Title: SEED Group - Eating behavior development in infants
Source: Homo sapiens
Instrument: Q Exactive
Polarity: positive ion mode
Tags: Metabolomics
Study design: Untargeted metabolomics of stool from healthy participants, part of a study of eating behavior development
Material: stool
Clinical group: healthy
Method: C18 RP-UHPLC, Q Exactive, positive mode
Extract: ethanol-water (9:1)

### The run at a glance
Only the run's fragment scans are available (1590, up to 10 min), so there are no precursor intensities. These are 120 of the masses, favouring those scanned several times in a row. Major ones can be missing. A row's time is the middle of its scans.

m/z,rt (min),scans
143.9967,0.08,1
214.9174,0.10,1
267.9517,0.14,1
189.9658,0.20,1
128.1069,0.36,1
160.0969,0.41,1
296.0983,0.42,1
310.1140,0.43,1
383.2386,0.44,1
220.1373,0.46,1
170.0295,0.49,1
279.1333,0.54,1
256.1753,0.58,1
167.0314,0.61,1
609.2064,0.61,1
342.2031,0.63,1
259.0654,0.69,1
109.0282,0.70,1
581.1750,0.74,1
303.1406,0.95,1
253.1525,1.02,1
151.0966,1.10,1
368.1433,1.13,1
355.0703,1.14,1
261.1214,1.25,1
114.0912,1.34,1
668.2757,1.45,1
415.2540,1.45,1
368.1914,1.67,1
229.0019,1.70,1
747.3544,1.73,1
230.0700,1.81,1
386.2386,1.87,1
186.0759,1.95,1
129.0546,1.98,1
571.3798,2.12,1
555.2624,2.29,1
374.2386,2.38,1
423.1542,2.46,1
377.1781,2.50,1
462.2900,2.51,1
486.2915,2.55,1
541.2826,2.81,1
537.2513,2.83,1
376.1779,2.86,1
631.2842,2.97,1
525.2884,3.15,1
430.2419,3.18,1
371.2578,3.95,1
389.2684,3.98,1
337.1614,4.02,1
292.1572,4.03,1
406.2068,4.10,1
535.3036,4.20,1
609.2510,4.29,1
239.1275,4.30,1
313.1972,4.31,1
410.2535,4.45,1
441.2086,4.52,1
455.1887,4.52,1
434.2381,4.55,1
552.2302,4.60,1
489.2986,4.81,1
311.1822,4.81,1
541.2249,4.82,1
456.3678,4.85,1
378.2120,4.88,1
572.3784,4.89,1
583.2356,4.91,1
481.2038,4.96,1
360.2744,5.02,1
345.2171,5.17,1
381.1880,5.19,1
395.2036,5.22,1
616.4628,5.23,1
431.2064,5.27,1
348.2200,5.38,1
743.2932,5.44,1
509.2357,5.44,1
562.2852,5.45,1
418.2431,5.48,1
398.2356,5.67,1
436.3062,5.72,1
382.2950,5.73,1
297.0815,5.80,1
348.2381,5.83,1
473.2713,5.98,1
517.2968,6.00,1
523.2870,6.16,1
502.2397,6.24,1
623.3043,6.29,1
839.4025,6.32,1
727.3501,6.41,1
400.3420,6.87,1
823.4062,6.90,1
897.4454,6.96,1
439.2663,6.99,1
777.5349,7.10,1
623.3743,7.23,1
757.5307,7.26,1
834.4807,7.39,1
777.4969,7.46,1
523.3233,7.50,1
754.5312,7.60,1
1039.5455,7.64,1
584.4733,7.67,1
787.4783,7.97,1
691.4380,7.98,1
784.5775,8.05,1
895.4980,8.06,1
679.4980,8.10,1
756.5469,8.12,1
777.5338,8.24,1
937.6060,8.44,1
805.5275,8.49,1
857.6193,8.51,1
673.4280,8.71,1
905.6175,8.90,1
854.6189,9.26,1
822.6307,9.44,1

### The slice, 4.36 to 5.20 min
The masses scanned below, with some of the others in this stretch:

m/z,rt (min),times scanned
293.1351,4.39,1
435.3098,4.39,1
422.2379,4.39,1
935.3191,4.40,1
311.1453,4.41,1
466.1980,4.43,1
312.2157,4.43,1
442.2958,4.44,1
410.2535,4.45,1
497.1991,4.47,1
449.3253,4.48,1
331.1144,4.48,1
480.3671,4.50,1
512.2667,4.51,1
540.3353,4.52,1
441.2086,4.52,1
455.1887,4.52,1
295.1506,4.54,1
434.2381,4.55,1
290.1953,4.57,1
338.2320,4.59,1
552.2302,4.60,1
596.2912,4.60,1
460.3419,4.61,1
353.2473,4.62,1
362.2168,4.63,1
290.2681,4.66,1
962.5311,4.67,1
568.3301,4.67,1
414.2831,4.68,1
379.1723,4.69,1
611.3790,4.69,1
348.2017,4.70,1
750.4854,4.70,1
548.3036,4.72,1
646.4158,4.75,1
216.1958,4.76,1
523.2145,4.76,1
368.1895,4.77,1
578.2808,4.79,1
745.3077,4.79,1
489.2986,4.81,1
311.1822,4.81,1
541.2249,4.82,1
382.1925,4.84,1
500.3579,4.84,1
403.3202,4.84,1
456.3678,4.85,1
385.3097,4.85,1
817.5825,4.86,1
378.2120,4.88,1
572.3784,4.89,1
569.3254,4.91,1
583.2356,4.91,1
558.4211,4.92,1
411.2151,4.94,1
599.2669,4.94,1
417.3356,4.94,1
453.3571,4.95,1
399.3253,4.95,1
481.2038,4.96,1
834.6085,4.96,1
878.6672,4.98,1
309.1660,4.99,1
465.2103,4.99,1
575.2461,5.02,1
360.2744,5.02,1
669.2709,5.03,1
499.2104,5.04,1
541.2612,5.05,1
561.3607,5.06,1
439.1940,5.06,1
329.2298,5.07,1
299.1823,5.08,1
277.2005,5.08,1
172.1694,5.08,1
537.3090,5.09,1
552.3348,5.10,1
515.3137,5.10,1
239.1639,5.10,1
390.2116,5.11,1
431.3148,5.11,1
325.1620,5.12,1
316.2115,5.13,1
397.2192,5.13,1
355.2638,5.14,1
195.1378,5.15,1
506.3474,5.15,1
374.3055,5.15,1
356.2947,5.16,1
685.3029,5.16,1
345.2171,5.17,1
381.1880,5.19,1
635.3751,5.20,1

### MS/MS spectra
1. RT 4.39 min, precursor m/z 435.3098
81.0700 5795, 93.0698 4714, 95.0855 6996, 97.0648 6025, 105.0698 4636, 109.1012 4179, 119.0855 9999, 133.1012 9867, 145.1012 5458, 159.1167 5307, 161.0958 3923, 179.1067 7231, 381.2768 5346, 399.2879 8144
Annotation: Level 3: related to the [M+H-H2O]+ ion of cholic acid, CC(CCC(=O)O)C1CCC2C3C(O)CC4CC(O)CCC4(C)C3CC(O)C12C, with +C2H4O (+44.0262 Da). Ion formula C26H43O5+. The link is tentative.
Peak assignments: 399.2879: C26H39O3+ loss of 2 H2O; 161.0958: C11H13O+; 159.1167: C12H15+; 145.1012: C11H13+; 119.0855: C9H11+; 109.1012: C8H13+; 105.0698: C8H9+; 95.0855: C7H11+; 93.0698: C7H9+; 81.0700: C6H9+

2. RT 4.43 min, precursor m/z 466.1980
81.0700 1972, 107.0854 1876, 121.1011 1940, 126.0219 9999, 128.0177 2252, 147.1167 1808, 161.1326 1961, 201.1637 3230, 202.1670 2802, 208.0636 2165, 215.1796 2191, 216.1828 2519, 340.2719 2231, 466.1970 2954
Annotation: Likely formula C25H27N3O6 ([M+H]+, ion C25H28N3O6+). This scan alone may not settle the call. Estimated probability 0.73.
Candidates for C25H27N3O6 [M+H]+, with the chance of each: Uroerythrin, C=CC1=C(C)C(=O)N=C1C=c1[nH]c(=Cc2[nH]c(O)c(C)c2CCC(=O)O)c(CCC(=O)O)c1C (0.15); C=CC1=C(C)C(=O)NC1=Cc1[nH]c(C=C2NC(=O)C(C)=C2CCC(=O)O)c(CCC(=O)O)c1C (0.06); C=CC1=C(C)C(=Cc2[nH]c(C=C3NC(=O)C(C)=C3CCC(=O)O)c(CCC(=O)O)c2C)NC1=O (0.05); C=CC1=C(C)C(C=c2[nH]c(=Cc3[nH]c(O)c(C)c3CCC(=O)O)c(CCC(=O)O)c2C)=NC1=O (0.03); something else (0.71)
Peak assignments: 466.1970: C25H28N3O6+ precursor; 215.1796: C16H23+; 208.0636: C13H8N2O+•; 201.1637: C15H21+; 161.1326: C12H17+; 147.1167: C11H15+; 121.1011: C9H13+; 107.0854: C8H11+; 81.0700: C6H9+

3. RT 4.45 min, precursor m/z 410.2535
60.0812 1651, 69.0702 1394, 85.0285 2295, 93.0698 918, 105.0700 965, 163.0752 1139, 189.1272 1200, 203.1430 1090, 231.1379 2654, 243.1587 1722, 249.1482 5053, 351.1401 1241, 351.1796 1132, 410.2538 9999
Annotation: Lipid: CAR 15:4;O2 (C22H35NO6, [M+H]+).
Peak assignments: 410.2538: C22H36NO6+ precursor; 351.1796: C19H27O6+ loss of C3H9N; 249.1482: C15H21O3+; 243.1587: C13H23O4+; 231.1379: C15H19O2+; 203.1430: C14H19O+; 189.1272: C13H17O+; 163.0752: C10H11O2+; 105.0700: C8H9+; 93.0698: C7H9+; 85.0285: C4H5O2+; 69.0702: C5H9+; 60.0812: C3H10N+

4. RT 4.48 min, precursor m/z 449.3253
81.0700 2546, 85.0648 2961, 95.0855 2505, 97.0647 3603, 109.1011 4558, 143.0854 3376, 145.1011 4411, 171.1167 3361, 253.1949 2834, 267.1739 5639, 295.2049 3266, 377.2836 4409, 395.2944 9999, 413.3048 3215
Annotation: The ion is C27H45O5+. Estimated probability 1.00. Class: Steroids and steroid derivatives.
Peak assignments: 413.3048: C27H41O3+ loss of 2 H2O; 395.2944: C27H39O2+ loss of 3 H2O; 377.2836: C27H37O+; 171.1167: C13H15+; 145.1011: C11H13+; 143.0854: C11H11+; 109.1011: C8H13+; 97.0647: C6H9O+; 95.0855: C7H11+; 85.0648: C5H9O+; 81.0700: C6H9+

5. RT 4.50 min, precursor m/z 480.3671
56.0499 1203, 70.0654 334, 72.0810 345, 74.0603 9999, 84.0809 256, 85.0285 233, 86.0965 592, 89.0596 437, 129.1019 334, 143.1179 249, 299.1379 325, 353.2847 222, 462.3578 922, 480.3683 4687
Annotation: Likely formula C28H49NO5 ([M+H]+, ion C28H50NO5+). Estimated probability 0.78. Class: Steroids and steroid derivatives.
Peak assignments: 480.3683: C28H50NO5+ precursor; 462.3578: C28H48NO4+ loss of H2O; 86.0965: C5H12N+; 74.0603: C3H8NO+; 56.0499: C3H6N+

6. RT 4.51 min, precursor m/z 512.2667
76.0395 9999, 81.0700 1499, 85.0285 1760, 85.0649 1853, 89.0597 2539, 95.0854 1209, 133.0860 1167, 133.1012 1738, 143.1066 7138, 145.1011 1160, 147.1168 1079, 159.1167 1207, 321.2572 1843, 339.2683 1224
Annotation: The ion is C26H42NO7S+. Estimated probability 0.92. Class: Steroids and steroid derivatives.
Candidates, with the chance of each: CC(CCC(=O)NCC(=O)O)C1CCC2C3CC=C4CC(OS(=O)(=O)O)CCC4(C)C3CCC12C as [M+H]+ (0.12); CC(CCC(=O)NCC(=O)O)C1CCC2C3C(O)CC4CC(OS(=O)(=O)O)CCC4(C)C3CCC12C as [M+H-H2O]+ (0.04); something else (0.84)
Peak assignments: 339.2683: C24H35O+; 321.2572: C24H33+; 159.1167: C12H15+; 147.1168: C11H15+; 145.1011: C11H13+; 143.1066: C8H15O2+; 95.0854: C7H11+; 85.0649: C5H9O+; 85.0285: C4H5O2+; 81.0700: C6H9+; 76.0395: C2H6NO2+

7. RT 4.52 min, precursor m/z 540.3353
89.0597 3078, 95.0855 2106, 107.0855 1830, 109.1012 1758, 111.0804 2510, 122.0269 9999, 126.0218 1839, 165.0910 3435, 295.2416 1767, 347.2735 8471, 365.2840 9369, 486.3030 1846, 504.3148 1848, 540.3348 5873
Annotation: Ion formula probably C29H50NO6S+. Estimated probability 0.85.
Peak assignments: 540.3348: C29H50NO6S+ precursor; 504.3148: C29H46NO4S+ loss of 2 H2O; 486.3030: C29H44NO3S+ loss of 3 H2O; 365.2840: C26H37O+; 347.2735: C26H35+; 295.2416: C22H31+; 165.0910: C10H13O2+; 126.0218: C2H8NO3S+; 122.0269: C3H8NO2S+; 111.0804: C7H11O+; 109.1012: C8H13+; 107.0855: C8H11+; 95.0855: C7H11+

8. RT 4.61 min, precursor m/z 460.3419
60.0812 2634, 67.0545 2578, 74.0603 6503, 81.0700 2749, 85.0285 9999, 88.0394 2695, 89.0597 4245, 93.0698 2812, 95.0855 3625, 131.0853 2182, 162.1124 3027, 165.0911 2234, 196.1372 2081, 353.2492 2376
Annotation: Ion formula probably C28H46NO4+. Estimated probability 0.90.
Peak assignments: 165.0911: C10H13O2+; 162.1124: C7H16NO3+; 131.0853: C10H11+; 95.0855: C7H11+; 93.0698: C7H9+; 88.0394: C3H6NO2+; 85.0285: C4H5O2+; 81.0700: C6H9+; 74.0603: C3H8NO+; 67.0545: C5H7+; 60.0812: C3H10N+

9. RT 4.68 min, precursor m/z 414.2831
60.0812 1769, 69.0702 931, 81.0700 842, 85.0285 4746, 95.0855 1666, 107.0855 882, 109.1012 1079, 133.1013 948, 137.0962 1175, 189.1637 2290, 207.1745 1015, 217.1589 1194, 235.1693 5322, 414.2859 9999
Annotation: [M+H]+ of CAR 15:2;O2, C22H39NO6 (rule-based lipid annotation).
Peak assignments: 414.2859: C22H40NO6+ precursor; 235.1693: C15H23O2+; 217.1589: C15H21O+; 207.1745: C14H23O+; 189.1637: C14H21+; 137.0962: C9H13O+; 109.1012: C8H13+; 107.0855: C8H11+; 95.0855: C7H11+; 85.0285: C4H5O2+; 81.0700: C6H9+; 69.0702: C5H9+; 60.0812: C3H10N+

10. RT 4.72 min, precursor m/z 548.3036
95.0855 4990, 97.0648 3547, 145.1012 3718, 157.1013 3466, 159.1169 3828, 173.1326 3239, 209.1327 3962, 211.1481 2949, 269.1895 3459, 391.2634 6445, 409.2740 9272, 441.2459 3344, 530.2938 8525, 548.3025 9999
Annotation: The ion is C30H46NO6S+. Estimated probability 0.94.
Peak assignments: 548.3025: C30H46NO6S+ precursor; 530.2938: C30H44NO5S+ loss of H2O; 441.2459: C27H37O3S+; 409.2740: C27H37O3+; 391.2634: C27H35O2+; 269.1895: C19H25O+; 211.1481: C16H19+; 209.1327: C16H17+; 173.1326: C13H17+; 159.1169: C12H15+; 157.1013: C12H13+; 145.1012: C11H13+; 97.0648: C6H9O+; 95.0855: C7H11+

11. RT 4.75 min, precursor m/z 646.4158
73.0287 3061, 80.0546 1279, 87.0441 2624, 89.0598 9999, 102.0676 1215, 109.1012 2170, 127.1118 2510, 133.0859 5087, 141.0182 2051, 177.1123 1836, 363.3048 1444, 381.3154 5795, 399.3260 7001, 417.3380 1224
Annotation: Likely formula C33H56O11 ([M+NH4]+, ion C33H60NO11+). Estimated probability 0.92. Class: Steroids and steroid derivatives.
Peak assignments: 417.3380: C27H45O3+; 177.1123: C8H17O4+; 141.0182: C6H5O4+; 127.1118: C8H15O+; 109.1012: C8H13+; 89.0598: C4H9O2+; 87.0441: C4H7O2+; 73.0287: C3H5O2+

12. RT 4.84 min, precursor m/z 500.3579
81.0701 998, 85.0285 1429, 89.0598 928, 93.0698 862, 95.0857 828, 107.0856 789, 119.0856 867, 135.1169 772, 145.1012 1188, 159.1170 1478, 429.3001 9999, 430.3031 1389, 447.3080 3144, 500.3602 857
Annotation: Likely formula C27H46O7 ([M+NH4]+, ion C27H50NO7+). Estimated probability 0.95. Class: Steroids and steroid derivatives.
Peak assignments: 500.3602: C27H50NO7+ precursor; 429.3001: C27H41O4+; 159.1170: C12H15+; 145.1012: C11H13+; 135.1169: C10H15+; 119.0856: C9H11+; 107.0856: C8H11+; 95.0857: C7H11+; 93.0698: C7H9+; 85.0285: C4H5O2+; 81.0701: C6H9+

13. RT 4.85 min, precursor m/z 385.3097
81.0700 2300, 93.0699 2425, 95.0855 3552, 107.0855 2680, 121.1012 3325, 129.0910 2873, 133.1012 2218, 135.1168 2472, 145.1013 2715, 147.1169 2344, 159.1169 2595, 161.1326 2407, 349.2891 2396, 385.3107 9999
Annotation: The ion is C26H41O2+. Estimated probability 1.00. Class: Steroids and steroid derivatives.
Peak assignments: 385.3107: C26H41O2+ precursor; 349.2891: C26H37+ loss of 2 H2O; 161.1326: C12H17+; 159.1169: C12H15+; 147.1169: C11H15+; 145.1013: C11H13+; 135.1168: C10H15+; 129.0910: C7H13O2+; 121.1012: C9H13+; 107.0855: C8H11+; 95.0855: C7H11+; 93.0699: C7H9+; 81.0700: C6H9+

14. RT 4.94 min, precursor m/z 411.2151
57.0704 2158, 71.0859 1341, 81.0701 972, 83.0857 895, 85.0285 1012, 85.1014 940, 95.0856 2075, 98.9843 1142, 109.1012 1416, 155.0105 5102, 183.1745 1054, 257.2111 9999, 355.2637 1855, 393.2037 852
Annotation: A weak lead: LPG 12:0, C18H37O9P, [M+H-H2O]+. Estimated probability 0.59.
Peak assignments: 393.2037: C18H34O7P+ loss of H2O; 257.2111: C15H29O3+; 183.1745: C12H23O+; 155.0105: C3H8O5P+; 109.1012: C8H13+; 98.9843: H4O4P+; 95.0856: C7H11+; 85.1014: C6H13+; 85.0285: C4H5O2+; 83.0857: C6H11+; 81.0701: C6H9+; 71.0859: C5H11+; 57.0704: C4H9+

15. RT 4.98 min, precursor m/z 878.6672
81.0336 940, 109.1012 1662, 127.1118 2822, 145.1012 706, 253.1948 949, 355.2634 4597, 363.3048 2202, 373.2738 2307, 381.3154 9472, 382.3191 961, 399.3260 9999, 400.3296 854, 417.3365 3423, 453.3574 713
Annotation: Fragments with one fitting formula: 145.1012 C11H13+, 127.1118 C8H15O+, 109.1012 C8H13+, 81.0336 C5H5O+.

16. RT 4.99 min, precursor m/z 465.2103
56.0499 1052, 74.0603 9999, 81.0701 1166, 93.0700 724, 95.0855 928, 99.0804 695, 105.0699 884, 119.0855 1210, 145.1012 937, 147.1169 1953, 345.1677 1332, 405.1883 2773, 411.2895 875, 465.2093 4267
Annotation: Likely formula C22H34O9 ([M+Na]+, ion C22H34NaO9+).

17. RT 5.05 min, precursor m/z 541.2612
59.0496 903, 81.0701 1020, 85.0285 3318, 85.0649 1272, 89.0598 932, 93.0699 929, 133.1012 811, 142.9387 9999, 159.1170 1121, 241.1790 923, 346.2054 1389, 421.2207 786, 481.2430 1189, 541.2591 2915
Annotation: Ion formula probably C27H41O11+. This scan alone may not settle the call. Some main peaks are unassigned, so the spectrum may be mixed.

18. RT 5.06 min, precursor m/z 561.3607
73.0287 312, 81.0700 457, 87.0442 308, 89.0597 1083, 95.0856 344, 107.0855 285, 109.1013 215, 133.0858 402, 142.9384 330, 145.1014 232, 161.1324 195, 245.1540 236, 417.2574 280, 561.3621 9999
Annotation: Fragments with one fitting formula: 161.1324 C12H17+, 145.1014 C11H13+, 109.1013 C8H13+, 107.0855 C8H11+, 95.0856 C7H11+, 89.0597 C4H9O2+, 87.0442 C4H7O2+, 81.0700 C6H9+, 73.0287 C3H5O2+. Often a marker: 89.0597 (polyethylene glycol unit); isomers are possible.

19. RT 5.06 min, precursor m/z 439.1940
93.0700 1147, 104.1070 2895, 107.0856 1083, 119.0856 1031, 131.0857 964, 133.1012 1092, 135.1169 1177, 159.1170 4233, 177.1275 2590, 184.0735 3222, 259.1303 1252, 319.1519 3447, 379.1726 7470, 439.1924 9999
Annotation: Losses from the precursor: C2H4O2 to 379.1726, C6H12O6 to 259.1303. Fragments with one fitting formula: 159.1170 C12H15+, 135.1169 C10H15+, 131.0857 C10H11+, 119.0856 C9H11+, 107.0856 C8H11+, 104.1070 C5H14NO+, 93.0700 C7H9+. Often a marker: 104.1070 (choline); isomers are possible.

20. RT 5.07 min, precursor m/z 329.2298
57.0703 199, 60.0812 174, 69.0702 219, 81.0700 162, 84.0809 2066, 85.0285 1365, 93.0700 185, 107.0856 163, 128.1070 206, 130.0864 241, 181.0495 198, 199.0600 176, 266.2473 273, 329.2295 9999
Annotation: Fragments with one fitting formula: 128.1070 C7H14NO+, 107.0856 C8H11+, 93.0700 C7H9+, 85.0285 C4H5O2+, 84.0809 C5H10N+, 81.0700 C6H9+, 69.0702 C5H9+, 60.0812 C3H10N+, 57.0703 C4H9+. Often a marker: 85.0285 (the acylcarnitine marker), 84.0809 (lysine or pipecolate immonium); isomers are possible.

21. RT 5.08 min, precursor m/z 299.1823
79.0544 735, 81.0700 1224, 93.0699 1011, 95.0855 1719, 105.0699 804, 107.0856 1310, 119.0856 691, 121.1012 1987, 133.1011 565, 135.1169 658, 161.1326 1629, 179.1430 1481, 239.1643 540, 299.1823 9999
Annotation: Fragments with one fitting formula: 161.1326 C12H17+, 135.1169 C10H15+, 121.1012 C9H13+, 119.0856 C9H11+, 107.0856 C8H11+, 105.0699 C8H9+, 95.0855 C7H11+, 93.0699 C7H9+, 81.0700 C6H9+, 79.0544 C6H7+.

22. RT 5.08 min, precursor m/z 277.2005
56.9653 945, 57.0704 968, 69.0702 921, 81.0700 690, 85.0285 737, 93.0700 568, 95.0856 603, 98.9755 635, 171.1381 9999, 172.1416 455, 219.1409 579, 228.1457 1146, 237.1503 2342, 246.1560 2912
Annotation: Tentatively 2-[2-(2-hydroxyethoxy)ethoxy]ethyl octanoate, CCCCCCCC(=O)OCCOCCOCCO or a related isomer (C14H28O5, [M+H]+). Estimated probability 0.51. Class: Fatty Acyls.
Candidates for C14H28O5 [M+H]+, with the chance of each: 2-[2-(2-hydroxyethoxy)ethoxy]ethyl octanoate, CCCCCCCC(=O)OCCOCCOCCO (0.41); something else (0.59)
Peak assignments: 171.1381: C10H19O2+; 95.0856: C7H11+; 93.0700: C7H9+; 85.0285: C4H5O2+; 81.0700: C6H9+; 69.0702: C5H9+; 57.0704: C4H9+

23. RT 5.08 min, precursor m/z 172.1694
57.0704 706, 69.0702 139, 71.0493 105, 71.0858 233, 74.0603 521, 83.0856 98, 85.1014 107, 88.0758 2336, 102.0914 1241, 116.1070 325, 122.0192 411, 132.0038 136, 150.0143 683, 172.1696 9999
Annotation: [M+H]+ of C10H21NO, probably Decanamide, CCCCCCCCCC(N)=O. Estimated probability 0.72. Class: Fatty Acyls.
Candidates for C10H21NO [M+H]+, with the chance of each: Decanamide, CCCCCCCCCC(N)=O (0.72); something else (0.28)
Peak assignments: 172.1696: C10H22NO+ precursor; 116.1070: C6H14NO+ from *CCCCCC(N)=O; 102.0914: C5H12NO+ from *CCCCC(N)=O; 88.0758: C4H10NO+ from *CCCC(N)=O; 85.1014: C6H13+ from *CCCCCC; 83.0856: C6H11+ loss of C4H11NO; 74.0603: C3H8NO+ loss of C7H14; 71.0858: C5H11+ from *CCCCC; 71.0493: C4H7O+; 69.0702: C5H9+; 57.0704: C4H9+ from *CCCC

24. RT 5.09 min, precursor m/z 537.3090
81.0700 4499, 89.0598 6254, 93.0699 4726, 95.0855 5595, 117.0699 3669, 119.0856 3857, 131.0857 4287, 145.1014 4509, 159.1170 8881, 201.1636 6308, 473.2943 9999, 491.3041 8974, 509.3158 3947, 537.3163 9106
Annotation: Losses from the precursor: CO to 509.3158, CH2O2 to 491.3041, CH2O2 + H2O to 473.2943. Fragments with one fitting formula: 159.1170 C12H15+, 145.1014 C11H13+, 131.0857 C10H11+, 119.0856 C9H11+, 117.0699 C9H9+, 95.0855 C7H11+, 93.0699 C7H9+, 89.0598 C4H9O2+, 81.0700 C6H9+. Often a marker: 89.0598 (polyethylene glycol unit); isomers are possible.

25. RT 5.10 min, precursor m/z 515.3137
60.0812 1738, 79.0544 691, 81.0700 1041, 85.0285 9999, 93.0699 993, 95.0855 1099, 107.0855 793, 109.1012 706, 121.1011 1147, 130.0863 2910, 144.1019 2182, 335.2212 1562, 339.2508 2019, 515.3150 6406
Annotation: Fragments with one fitting formula: 144.1019 C7H14NO2+, 130.0863 C6H12NO2+, 121.1011 C9H13+, 109.1012 C8H13+, 107.0855 C8H11+, 95.0855 C7H11+, 93.0699 C7H9+, 85.0285 C4H5O2+, 81.0700 C6H9+, 79.0544 C6H7+, 60.0812 C3H10N+. Often a marker: 85.0285 (the acylcarnitine marker); isomers are possible.

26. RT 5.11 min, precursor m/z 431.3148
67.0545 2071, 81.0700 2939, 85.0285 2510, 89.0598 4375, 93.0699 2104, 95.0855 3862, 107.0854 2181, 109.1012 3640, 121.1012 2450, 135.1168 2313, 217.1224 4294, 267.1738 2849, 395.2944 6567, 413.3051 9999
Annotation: Losses from the precursor: H2O to 413.3051, 2 H2O to 395.2944. Fragments with one fitting formula: 135.1168 C10H15+, 121.1012 C9H13+, 109.1012 C8H13+, 107.0854 C8H11+, 95.0855 C7H11+, 93.0699 C7H9+, 89.0598 C4H9O2+, 85.0285 C4H5O2+, 81.0700 C6H9+, 67.0545 C5H7+. Often a marker: 89.0598 (polyethylene glycol unit); isomers are possible.

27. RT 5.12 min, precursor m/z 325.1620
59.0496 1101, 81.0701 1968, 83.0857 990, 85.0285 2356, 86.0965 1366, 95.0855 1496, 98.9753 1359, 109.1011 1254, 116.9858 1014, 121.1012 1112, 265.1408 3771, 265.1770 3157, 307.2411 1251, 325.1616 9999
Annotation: Losses from the precursor: C2H4O2 to 265.1408. Fragments with one fitting formula: 121.1012 C9H13+, 109.1011 C8H13+, 95.0855 C7H11+, 86.0965 C5H12N+, 85.0285 C4H5O2+, 83.0857 C6H11+, 81.0701 C6H9+, 59.0496 C3H7O+. Often a marker: 86.0965 (leucine or isoleucine immonium); isomers are possible.

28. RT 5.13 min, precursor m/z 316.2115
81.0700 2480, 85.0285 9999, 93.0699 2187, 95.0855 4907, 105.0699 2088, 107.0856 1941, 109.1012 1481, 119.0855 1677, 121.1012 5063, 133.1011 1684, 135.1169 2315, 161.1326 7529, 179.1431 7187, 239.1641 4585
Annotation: Lipid: CAR 9:1;O (C16H29NO5, [M+H]+). Only the carbons, unsaturation and extra oxygens of the chain are known.
Peak assignments: 239.1641: C14H23O3+ loss of C2H7NO2; 179.1431: C12H19O+; 161.1326: C12H17+; 135.1169: C10H15+; 121.1012: C9H13+; 119.0855: C9H11+; 109.1012: C8H13+; 107.0856: C8H11+; 105.0699: C8H9+; 95.0855: C7H11+; 93.0699: C7H9+; 85.0285: C4H5O2+; 81.0700: C6H9+

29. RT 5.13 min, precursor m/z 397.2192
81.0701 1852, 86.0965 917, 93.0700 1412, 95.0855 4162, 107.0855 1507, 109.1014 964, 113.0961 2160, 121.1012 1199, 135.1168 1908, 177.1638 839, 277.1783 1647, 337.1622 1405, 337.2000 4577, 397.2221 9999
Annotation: Fragments with one fitting formula: 135.1168 C10H15+, 121.1012 C9H13+, 113.0961 C7H13O+, 109.1014 C8H13+, 107.0855 C8H11+, 95.0855 C7H11+, 93.0700 C7H9+, 86.0965 C5H12N+, 81.0701 C6H9+. Often a marker: 86.0965 (leucine or isoleucine immonium); isomers are possible.

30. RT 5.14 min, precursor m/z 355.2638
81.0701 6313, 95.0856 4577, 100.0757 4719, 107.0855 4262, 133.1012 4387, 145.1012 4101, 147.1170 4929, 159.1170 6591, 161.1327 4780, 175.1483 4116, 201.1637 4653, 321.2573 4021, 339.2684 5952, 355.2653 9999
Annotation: Fragments with one fitting formula: 161.1327 C12H17+, 159.1170 C12H15+, 147.1170 C11H15+, 145.1012 C11H13+, 107.0855 C8H11+, 100.0757 C5H10NO+, 95.0856 C7H11+, 81.0701 C6H9+.

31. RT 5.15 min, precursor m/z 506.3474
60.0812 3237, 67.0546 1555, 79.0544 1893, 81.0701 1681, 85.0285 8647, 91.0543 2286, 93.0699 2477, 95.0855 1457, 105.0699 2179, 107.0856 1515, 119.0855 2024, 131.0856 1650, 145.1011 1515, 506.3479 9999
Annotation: The ion is C29H48NO6+. Estimated probability 0.97. Class: Fatty Acyls.
Peak assignments: 506.3479: C29H48NO6+ precursor; 145.1011: C11H13+; 131.0856: C10H11+; 119.0855: C9H11+; 107.0856: C8H11+; 105.0699: C8H9+; 95.0855: C7H11+; 93.0699: C7H9+; 91.0543: C7H7+; 85.0285: C4H5O2+; 81.0701: C6H9+; 79.0544: C6H7+; 67.0546: C5H7+; 60.0812: C3H10N+

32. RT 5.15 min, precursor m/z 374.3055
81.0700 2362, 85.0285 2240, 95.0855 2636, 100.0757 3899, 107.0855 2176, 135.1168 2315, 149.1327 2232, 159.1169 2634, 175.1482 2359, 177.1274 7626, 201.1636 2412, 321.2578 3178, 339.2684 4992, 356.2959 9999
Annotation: Ion formula probably C24H40NO2+. Estimated probability 0.70.
Candidates, with the chance of each: CC(CCC(N)=O)C1CCC2C3CC=C4CC(O)CCC4(C)C3CCC12C as [M+H]+ (0.18); CC(CCC(N)=O)C1CCC2C3C(O)CC4CC(O)CCC4(C)C3CCC12C as [M+H-H2O]+ (0.05); CC(CCC(N)=O)C1CCC2C3CC(O)C4CC(O)CCC4(C)C3CCC12C as [M+H-H2O]+ (in silico) (0.04); something else (0.73)
Peak assignments: 356.2959: C24H38NO+ loss of H2O; 339.2684: C24H35O+ loss of H2O + NH3; 321.2578: C24H33+ loss of 2 H2O + NH3; 201.1636: C15H21+; 177.1274: C12H17O+; 175.1482: C13H19+; 159.1169: C12H15+; 149.1327: C11H17+; 135.1168: C10H15+; 107.0855: C8H11+; 100.0757: C5H10NO+; 95.0855: C7H11+; 85.0285: C4H5O2+; 81.0700: C6H9+

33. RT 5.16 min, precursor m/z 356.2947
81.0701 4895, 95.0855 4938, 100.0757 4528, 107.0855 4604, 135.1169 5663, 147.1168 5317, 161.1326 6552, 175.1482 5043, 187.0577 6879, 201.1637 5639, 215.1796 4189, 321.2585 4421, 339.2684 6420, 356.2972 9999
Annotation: Losses from the precursor: NH3 to 339.2684, H2O + NH3 to 321.2585. Fragments with one fitting formula: 161.1326 C12H17+, 147.1168 C11H15+, 135.1169 C10H15+, 107.0855 C8H11+, 100.0757 C5H10NO+, 95.0855 C7H11+, 81.0701 C6H9+.

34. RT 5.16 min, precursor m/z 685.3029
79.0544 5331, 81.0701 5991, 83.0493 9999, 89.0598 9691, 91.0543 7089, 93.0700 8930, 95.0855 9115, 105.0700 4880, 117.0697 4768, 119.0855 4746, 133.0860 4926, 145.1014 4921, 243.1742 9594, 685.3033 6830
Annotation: Fragments with one fitting formula: 145.1014 C11H13+, 119.0855 C9H11+, 117.0697 C9H9+, 105.0700 C8H9+, 95.0855 C7H11+, 93.0700 C7H9+, 91.0543 C7H7+, 89.0598 C4H9O2+, 83.0493 C5H7O+, 81.0701 C6H9+, 79.0544 C6H7+. Often a marker: 91.0543 (benzyl or tropylium), 89.0598 (polyethylene glycol unit); isomers are possible. Formula candidates: C28H49N2O17+, score 0.29; C33H49O15+, score 0.16; C31H50NaO15+, score 0.11.

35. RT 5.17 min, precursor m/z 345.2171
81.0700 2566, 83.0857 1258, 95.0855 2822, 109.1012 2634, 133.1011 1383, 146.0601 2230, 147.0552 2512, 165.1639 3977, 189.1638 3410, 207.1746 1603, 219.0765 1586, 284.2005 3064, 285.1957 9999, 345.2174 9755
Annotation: Likely formula C20H28N2O3 ([M+H]+, ion C20H29N2O3+). This scan alone may not settle the call. Estimated probability 0.78.
Peak assignments: 345.2174: C20H29N2O3+ precursor; 285.1957: C18H25N2O+ loss of C2H4O2; 284.2005: C19H26NO+ loss of CH3NO2; 219.0765: C11H11N2O3+; 207.1746: C14H23O+; 189.1638: C14H21+; 165.1639: C12H21+; 147.0552: C8H7N2O+; 146.0601: C9H8NO+; 109.1012: C8H13+; 95.0855: C7H11+; 83.0857: C6H11+; 81.0700: C6H9+

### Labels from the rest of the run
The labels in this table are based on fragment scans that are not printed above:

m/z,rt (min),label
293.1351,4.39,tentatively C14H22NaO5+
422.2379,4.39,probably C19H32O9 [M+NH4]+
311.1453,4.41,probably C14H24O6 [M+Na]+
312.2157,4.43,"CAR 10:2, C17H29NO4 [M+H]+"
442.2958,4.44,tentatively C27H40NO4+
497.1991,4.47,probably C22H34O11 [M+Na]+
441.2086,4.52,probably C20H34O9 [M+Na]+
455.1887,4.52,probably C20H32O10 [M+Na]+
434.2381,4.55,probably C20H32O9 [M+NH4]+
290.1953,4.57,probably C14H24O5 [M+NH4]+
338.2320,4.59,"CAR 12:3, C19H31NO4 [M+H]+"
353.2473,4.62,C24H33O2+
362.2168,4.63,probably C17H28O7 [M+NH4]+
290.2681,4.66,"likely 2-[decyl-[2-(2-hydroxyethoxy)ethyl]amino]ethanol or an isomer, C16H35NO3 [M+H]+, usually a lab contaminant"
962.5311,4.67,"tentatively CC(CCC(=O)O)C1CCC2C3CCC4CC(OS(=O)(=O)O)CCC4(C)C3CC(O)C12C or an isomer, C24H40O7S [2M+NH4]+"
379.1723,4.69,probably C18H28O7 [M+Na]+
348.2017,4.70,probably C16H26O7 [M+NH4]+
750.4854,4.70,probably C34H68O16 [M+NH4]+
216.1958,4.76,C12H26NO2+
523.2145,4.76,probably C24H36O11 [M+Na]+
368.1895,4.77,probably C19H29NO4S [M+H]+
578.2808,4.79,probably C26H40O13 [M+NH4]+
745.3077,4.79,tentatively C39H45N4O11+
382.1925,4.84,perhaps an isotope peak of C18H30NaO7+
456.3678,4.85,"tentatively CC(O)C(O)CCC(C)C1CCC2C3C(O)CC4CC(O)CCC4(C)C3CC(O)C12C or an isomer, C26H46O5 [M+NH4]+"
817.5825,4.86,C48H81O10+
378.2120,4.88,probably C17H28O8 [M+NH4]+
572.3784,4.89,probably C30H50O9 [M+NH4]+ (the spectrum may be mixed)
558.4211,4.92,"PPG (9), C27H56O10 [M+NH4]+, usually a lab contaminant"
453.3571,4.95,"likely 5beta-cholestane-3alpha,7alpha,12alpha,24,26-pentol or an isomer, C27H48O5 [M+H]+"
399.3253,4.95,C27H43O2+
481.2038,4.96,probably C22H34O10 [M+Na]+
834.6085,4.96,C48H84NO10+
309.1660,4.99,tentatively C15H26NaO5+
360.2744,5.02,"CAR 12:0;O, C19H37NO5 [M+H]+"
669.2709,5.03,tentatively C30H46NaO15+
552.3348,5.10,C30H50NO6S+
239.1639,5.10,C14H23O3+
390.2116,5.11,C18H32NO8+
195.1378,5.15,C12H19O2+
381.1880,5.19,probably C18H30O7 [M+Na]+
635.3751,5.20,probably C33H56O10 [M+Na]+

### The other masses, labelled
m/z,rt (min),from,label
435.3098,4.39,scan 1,C26H43O5+
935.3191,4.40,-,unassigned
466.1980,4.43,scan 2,probably C25H27N3O6 [M+H]+
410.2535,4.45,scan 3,"CAR 15:4;O2, C22H35NO6 [M+H]+"
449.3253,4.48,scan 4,C27H45O5+
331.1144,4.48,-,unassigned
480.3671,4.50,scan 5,probably C28H49NO5 [M+H]+
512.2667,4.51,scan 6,C26H42NO7S+
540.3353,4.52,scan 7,tentatively C29H50NO6S+
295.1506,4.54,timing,probably [M+Na]+ of the molecule that gives 290.1953 (C14H24O5)
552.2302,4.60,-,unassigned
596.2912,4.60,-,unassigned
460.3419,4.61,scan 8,tentatively C28H46NO4+
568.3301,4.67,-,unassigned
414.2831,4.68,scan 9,"CAR 15:2;O2, C22H39NO6 [M+H]+"
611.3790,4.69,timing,probably [M+H-H2O]+ of the molecule that gives 646.4158 (C33H56O11)
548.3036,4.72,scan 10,C30H46NO6S+
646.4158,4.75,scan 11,probably C33H56O11 [M+NH4]+
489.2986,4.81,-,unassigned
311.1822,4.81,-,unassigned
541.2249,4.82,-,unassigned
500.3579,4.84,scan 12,probably C27H46O7 [M+NH4]+
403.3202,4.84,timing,probably [M+H-2H2O]+ of the molecule that gives 456.3678 (C26H46O5)
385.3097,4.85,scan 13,C26H41O2+
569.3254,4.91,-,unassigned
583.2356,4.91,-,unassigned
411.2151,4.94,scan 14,"tentatively LPG 12:0, C18H37O9P [M+H-H2O]+"
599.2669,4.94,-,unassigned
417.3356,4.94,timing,probably [M+H-2H2O]+ of the molecule that gives 453.3571 (C27H48O5)
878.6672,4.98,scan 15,unassigned
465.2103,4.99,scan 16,probably C22H34O9 [M+Na]+
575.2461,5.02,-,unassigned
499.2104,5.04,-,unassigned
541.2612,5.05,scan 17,tentatively C27H41O11+ (the spectrum may be mixed)
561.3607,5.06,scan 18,unassigned
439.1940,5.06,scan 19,unassigned
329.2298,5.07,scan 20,unassigned
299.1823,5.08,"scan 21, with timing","probably [M+Na]+ of the molecule that gives 277.2005 (tentatively 2-[2-(2-hydroxyethoxy)ethoxy]ethyl octanoate or an isomer), usually a lab contaminant"
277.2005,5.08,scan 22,"tentatively 2-[2-(2-hydroxyethoxy)ethoxy]ethyl octanoate or an isomer, C14H28O5 [M+H]+, usually a lab contaminant"
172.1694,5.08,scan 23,"likely Decanamide, C10H21NO [M+H]+"
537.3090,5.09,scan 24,unassigned
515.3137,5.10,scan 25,unassigned
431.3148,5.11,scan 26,unassigned
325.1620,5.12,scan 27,unassigned
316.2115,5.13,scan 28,"CAR 9:1;O, C16H29NO5 [M+H]+"
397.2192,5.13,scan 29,unassigned
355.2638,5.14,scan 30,unassigned
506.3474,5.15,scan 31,C29H48NO6+
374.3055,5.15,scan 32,tentatively C24H40NO2+
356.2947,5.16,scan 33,unassigned
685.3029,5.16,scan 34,unassigned
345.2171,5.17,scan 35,probably C20H28N2O3 [M+H]+

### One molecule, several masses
- At 4.57 min, 2 masses probably come from one molecule, C14H24O5: 290.1953 [M+NH4]+ and 295.1506 [M+Na]+.
- At 4.75 min, 2 masses probably come from one molecule, C33H56O11: 646.4158 [M+NH4]+ and 611.3790 [M+H-H2O]+.
- At 4.85 min, 2 masses probably come from one molecule, tentatively CC(O)C(O)CCC(C)C1CCC2C3C(O)CC4CC(O)CCC4(C)C3CC(O)C12C or an isomer (C26H46O5): 456.3678 [M+NH4]+ and 403.3202 [M+H-2H2O]+.
- At 4.95 min, 2 masses probably come from one molecule, likely 5beta-cholestane-3alpha,7alpha,12alpha,24,26-pentol or an isomer (C27H48O5): 453.3571 [M+H]+ and 417.3356 [M+H-2H2O]+.
- At 5.08 min, 2 masses probably come from one molecule, tentatively 2-[2-(2-hydroxyethoxy)ethoxy]ethyl octanoate or an isomer (C14H28O5), usually a lab contaminant: 277.2005 [M+H]+ and 299.1823 [M+Na]+.